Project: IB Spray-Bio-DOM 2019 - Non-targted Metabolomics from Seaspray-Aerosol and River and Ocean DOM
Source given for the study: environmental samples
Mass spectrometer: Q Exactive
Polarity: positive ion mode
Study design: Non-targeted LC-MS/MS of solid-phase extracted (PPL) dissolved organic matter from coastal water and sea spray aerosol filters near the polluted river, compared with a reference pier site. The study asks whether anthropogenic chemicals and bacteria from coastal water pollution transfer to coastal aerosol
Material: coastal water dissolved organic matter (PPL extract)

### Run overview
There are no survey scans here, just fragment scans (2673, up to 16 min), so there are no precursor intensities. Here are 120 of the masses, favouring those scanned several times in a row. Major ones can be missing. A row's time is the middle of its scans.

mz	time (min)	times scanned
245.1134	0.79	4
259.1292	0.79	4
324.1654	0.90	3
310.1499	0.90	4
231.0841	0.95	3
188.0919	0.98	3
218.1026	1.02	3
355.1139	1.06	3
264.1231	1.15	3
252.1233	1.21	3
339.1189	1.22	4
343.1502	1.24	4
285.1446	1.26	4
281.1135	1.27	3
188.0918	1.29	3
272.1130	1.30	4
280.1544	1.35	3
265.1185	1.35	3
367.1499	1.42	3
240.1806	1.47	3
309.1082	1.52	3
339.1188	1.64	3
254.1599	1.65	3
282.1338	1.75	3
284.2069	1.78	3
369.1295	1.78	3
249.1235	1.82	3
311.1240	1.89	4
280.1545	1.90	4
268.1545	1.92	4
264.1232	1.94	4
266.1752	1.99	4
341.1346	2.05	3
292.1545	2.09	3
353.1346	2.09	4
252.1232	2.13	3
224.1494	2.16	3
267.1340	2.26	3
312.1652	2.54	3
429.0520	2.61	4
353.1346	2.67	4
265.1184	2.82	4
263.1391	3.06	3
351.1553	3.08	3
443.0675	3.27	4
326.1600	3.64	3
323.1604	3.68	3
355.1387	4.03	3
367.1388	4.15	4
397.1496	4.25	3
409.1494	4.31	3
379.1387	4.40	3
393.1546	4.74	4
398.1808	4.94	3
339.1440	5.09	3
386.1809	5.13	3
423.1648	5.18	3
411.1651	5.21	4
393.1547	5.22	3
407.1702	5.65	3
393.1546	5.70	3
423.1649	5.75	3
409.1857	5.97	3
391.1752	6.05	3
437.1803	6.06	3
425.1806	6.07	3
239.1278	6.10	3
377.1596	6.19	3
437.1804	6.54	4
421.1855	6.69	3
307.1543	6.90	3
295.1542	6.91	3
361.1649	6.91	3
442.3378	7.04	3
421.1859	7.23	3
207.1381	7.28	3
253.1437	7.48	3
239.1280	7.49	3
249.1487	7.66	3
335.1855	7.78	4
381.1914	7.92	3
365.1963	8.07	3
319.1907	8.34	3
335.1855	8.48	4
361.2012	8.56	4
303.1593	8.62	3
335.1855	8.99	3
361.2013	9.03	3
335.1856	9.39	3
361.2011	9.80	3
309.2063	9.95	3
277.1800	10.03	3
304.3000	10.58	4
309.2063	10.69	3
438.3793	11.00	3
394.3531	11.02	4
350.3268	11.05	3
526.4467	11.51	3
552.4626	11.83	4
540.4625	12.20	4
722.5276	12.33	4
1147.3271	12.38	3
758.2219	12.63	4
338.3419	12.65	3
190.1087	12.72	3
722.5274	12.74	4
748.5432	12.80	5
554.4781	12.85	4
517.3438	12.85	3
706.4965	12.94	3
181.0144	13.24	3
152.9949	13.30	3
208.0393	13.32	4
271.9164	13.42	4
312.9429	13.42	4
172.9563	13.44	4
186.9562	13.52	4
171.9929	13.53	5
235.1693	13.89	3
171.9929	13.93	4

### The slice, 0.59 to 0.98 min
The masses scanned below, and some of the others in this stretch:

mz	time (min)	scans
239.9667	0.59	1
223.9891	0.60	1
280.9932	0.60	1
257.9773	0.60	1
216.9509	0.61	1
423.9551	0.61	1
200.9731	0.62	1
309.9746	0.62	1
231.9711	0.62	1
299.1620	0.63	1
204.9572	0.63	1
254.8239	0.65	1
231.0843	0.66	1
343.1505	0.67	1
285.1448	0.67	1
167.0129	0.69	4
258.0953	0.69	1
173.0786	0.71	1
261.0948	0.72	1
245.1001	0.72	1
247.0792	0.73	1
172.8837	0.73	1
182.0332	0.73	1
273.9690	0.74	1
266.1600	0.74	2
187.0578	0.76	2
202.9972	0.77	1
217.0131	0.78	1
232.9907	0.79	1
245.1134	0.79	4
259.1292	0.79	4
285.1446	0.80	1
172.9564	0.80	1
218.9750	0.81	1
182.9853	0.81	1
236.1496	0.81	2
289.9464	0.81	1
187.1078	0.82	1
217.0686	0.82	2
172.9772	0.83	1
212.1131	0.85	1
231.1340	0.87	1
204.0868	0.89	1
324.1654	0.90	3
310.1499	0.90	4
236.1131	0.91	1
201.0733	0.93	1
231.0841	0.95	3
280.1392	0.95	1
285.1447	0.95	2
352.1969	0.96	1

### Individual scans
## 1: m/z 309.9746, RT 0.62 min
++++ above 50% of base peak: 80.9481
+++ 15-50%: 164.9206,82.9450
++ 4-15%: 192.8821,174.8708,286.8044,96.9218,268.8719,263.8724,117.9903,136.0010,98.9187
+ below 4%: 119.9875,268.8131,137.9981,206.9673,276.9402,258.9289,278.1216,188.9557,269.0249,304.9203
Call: Reads as inorganic or metal-containing ion.

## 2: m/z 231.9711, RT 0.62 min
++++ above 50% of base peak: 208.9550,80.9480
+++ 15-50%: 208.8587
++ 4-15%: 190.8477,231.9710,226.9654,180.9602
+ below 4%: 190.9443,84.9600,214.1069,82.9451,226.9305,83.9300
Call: Reads as inorganic or metal-containing ion.

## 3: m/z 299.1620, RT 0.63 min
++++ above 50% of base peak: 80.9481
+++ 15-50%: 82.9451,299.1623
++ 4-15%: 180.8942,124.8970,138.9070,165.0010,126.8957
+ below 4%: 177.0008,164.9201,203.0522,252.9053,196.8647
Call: Composition C17H24NaO3+; not identified further. This ion alone may not settle the call. Some main peaks are unassigned, so the spectrum may be mixed.

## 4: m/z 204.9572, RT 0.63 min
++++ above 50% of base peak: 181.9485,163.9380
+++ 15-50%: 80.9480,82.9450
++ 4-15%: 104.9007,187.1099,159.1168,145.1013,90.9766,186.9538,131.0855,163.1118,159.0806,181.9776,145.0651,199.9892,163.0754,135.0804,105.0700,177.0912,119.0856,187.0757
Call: Reads as inorganic or metal-containing ion. A better scan would help confirm this.

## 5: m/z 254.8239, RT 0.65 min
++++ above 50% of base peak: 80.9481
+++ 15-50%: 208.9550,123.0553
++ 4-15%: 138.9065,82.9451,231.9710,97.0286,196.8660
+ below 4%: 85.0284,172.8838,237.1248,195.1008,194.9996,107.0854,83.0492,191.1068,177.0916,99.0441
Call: Reads as inorganic or metal-containing ion.

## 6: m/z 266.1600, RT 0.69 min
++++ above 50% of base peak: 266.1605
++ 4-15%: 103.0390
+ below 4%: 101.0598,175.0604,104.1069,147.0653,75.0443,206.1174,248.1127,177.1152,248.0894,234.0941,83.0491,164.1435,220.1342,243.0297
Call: Losses from the precursor: C6H10O5 to 104.1069. Formula candidates: C11H24NO6+ 0.71. Assuming C11H24NO6+: peaks explained: 147.0653 C6H11O4+, 103.0390 C4H7O3+, 101.0598 C5H9O2+, 83.0491 C5H7O+, 75.0443 C3H7O2+.

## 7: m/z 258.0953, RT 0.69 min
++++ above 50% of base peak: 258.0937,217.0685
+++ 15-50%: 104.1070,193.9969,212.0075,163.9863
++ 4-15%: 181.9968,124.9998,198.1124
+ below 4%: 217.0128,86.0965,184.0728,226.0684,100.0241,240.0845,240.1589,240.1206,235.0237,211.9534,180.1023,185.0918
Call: Small ions: 104.1070 C5H14NO+, 86.0965 C5H12N+. Possible markers: 104.1070 (choline).

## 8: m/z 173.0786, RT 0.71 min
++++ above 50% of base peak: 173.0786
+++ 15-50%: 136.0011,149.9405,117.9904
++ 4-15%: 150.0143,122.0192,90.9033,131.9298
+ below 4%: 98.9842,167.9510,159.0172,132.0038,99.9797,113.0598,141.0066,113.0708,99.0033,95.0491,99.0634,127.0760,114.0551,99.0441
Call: Tentative composition C6H14NaO4+. A better scan would help confirm this.

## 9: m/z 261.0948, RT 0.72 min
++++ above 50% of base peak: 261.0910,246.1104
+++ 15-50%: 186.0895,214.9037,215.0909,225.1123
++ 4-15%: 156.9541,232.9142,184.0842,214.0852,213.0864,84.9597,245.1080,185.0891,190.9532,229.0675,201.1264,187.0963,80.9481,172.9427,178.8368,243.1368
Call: Tentative composition C9H18NaO7+. This spectrum alone may not be enough to confirm it.

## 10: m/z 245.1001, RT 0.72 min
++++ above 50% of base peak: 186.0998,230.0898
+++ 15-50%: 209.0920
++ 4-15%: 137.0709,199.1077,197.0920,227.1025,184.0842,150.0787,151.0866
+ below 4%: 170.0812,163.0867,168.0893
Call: Small ions: 151.0866 C8H11N2O+, 137.0709 C7H9N2O+.

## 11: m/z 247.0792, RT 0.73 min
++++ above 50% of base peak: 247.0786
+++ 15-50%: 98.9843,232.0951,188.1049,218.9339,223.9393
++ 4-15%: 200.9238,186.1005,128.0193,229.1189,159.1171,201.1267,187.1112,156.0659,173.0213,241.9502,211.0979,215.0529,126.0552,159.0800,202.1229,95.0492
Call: Losses from the precursor: CH4O to 215.0529. Small ions: 159.1171 C12H15+, 156.0659 C7H10NO3+, 126.0552 C6H8NO2+, 95.0492 C6H7O+.

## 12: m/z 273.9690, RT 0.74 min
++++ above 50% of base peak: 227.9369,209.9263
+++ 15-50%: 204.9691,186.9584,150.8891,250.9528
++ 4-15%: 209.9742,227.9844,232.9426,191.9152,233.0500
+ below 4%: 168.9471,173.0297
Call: Reads as inorganic or metal-containing ion.

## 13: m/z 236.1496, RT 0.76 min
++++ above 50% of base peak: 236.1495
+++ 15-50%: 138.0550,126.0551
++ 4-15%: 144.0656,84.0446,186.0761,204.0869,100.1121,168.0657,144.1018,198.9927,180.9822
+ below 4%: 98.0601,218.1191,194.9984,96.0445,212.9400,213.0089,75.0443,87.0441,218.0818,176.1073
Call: Small ions: 144.1018 C7H14NO2+, 100.1121 C6H14N+, 87.0441 C4H7O2+, 75.0443 C3H7O2+.

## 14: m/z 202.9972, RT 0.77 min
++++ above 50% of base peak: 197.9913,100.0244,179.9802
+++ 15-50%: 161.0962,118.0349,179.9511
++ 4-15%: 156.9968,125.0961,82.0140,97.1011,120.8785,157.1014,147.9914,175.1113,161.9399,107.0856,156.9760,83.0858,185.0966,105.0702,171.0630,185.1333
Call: No annotation.

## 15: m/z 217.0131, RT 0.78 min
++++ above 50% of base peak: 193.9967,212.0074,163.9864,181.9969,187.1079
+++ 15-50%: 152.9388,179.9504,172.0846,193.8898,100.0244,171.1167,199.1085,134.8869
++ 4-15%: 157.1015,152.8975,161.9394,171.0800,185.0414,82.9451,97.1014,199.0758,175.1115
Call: Unknown.

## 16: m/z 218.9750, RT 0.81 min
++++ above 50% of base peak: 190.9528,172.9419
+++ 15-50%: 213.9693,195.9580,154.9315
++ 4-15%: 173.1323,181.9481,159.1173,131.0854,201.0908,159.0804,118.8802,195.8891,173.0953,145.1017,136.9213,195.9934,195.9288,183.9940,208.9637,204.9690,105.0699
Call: Reads as inorganic or metal-containing ion.

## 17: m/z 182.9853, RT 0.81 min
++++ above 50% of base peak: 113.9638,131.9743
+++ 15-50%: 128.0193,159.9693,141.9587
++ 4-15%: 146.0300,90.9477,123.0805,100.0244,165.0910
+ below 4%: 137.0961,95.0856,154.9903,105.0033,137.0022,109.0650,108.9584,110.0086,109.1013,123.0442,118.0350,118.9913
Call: Reads as iron adduct ion (FeC5H7N2O2+). A better scan would help confirm this.

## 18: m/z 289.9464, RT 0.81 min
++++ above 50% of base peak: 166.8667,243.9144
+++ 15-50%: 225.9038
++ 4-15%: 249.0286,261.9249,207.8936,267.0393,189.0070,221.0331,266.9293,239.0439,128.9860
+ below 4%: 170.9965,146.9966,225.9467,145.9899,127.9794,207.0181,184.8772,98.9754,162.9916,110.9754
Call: Reads as inorganic or metal-containing ion.

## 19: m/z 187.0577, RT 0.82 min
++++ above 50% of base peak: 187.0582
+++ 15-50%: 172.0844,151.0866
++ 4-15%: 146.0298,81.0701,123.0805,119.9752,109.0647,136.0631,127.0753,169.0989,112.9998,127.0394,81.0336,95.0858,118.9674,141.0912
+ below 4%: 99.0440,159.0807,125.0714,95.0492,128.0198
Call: Tentative composition C6H12NaO5+.

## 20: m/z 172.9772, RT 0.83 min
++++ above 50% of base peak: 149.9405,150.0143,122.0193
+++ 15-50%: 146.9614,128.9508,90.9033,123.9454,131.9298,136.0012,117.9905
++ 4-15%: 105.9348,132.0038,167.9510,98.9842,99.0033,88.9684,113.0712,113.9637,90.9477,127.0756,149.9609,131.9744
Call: Reads as inorganic or metal-containing ion.

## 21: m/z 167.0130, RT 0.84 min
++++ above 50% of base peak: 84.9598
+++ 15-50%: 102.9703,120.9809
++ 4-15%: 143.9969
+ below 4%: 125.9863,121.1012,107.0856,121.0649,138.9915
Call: Reads as inorganic or metal-containing ion.

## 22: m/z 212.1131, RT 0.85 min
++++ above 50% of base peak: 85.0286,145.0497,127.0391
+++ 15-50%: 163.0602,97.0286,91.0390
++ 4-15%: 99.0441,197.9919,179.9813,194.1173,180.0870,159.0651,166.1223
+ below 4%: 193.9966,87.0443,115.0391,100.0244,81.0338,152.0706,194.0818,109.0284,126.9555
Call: Tentatively Methyl beta-galactoside, COC1OC(CO)C(O)C(O)C1O or a related isomer (C7H14O6, [M+NH4]+).
Peak formulas, by exact mass:
  180.0870: C6H14NO5+ (CH4O lost)
  163.0602: C6H11O5+
  159.0651: C7H11O4+ (2 H2O + NH3 lost)
  145.0497: C6H9O4+
  127.0391: C6H7O3+
  99.0441: C5H7O2+
  97.0286: C5H5O2+
  91.0390: C3H7O3+
  85.0286: C4H5O2+

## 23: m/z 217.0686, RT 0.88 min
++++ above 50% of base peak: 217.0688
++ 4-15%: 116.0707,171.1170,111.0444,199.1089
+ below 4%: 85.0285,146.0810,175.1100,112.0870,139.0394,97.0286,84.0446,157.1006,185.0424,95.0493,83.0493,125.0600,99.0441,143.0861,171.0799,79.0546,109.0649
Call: Elutes with scan 22, and the two masses fit one molecule, C7H14O6, as [M+NH4]+ there and [M+Na]+ here. So this ion is probably C7H14NaO6+.

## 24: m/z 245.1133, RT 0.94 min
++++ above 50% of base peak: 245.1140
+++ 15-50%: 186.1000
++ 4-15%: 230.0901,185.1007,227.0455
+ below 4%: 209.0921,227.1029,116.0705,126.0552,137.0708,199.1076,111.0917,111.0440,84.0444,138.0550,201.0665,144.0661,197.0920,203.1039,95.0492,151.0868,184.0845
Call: [M+H]+ of C10H16N2O5; best candidate, uncertain: palythine, COC1C(=N)CC(O)(CO)CC1=NCC(=O)O.
Peak formulas, by exact mass:
  245.1140: C10H17N2O5+ (precursor)
  230.0901: C9H14N2O5+•
  227.1029: C10H15N2O4+ (H2O lost)
  209.0921: C10H13N2O3+ (2 H2O lost)
  199.1076: C9H15N2O3+ (CH2O2 lost)
  197.0920: C9H13N2O3+ (CH4O2 lost)
  151.0868: C8H11N2O+ (C2H6O4 lost)
  144.0661: C6H10NO3+
  138.0550: C7H8NO2+
  137.0708: C7H9N2O+
  126.0552: C6H8NO2+
  116.0705: C5H10NO2+
  111.0917: C6H11N2+
  111.0440: C6H7O2+
  95.0492: C6H7O+
  84.0444: C4H6NO+
Possible structures for C10H16N2O5 [M+H]+ (probability):
  palythine, COC1C(=N)CC(O)(CO)CC1=NCC(=O)O, p=68%
  something else, p=32%

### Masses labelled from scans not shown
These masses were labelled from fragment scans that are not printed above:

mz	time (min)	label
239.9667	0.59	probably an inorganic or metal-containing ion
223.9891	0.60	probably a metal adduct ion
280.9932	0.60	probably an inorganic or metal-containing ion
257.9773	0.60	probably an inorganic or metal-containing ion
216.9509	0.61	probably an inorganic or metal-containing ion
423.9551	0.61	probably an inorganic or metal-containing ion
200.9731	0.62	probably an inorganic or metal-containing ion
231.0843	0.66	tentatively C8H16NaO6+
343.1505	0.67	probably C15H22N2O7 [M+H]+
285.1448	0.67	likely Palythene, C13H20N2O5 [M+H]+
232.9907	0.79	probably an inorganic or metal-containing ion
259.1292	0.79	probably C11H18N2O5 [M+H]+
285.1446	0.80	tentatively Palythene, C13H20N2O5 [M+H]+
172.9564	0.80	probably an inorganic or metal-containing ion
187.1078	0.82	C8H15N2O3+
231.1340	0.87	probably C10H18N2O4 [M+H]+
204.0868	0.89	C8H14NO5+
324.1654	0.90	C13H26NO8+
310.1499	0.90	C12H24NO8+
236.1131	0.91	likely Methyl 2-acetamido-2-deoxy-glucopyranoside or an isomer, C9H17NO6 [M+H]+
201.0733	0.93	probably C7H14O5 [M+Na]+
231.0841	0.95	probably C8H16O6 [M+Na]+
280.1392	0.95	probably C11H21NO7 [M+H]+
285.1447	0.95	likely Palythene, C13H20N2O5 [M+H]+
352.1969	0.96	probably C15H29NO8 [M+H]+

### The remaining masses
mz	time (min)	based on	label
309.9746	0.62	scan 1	probably an inorganic or metal-containing ion
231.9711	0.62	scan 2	probably an inorganic or metal-containing ion
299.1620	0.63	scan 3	probably C17H24NaO3+ (the spectrum may be mixed)
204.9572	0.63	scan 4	probably an inorganic or metal-containing ion
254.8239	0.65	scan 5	probably an inorganic or metal-containing ion
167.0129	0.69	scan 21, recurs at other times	probably an inorganic or metal-containing ion (perhaps background, or a peak's tail)
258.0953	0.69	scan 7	unknown
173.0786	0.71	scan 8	tentatively C6H14NaO4+
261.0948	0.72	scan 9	tentatively C9H18NaO7+
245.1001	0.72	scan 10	unknown
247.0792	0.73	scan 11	unknown
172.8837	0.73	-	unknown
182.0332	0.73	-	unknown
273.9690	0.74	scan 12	probably an inorganic or metal-containing ion
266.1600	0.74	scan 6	unknown
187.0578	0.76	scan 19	tentatively C6H12NaO5+
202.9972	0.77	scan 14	unknown
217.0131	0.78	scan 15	unknown
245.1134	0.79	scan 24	tentatively palythine, C10H16N2O5 [M+H]+
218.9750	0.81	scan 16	probably an inorganic or metal-containing ion
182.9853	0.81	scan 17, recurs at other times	probably an iron adduct ion (perhaps background, or a peak's tail)
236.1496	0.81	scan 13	unknown
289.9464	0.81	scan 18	probably an inorganic or metal-containing ion
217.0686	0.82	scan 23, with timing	probably [M+Na]+ of the molecule that gives 212.1131 (tentatively Methyl beta-galactoside or an isomer)
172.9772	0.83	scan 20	probably an inorganic or metal-containing ion
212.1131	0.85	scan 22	tentatively Methyl beta-galactoside or an isomer, C7H14O6 [M+NH4]+

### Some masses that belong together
- At 0.85 min, 2 masses probably come from one molecule, tentatively Methyl beta-galactoside or an isomer (C7H14O6): 212.1131 [M+NH4]+ and 217.0686 [M+Na]+.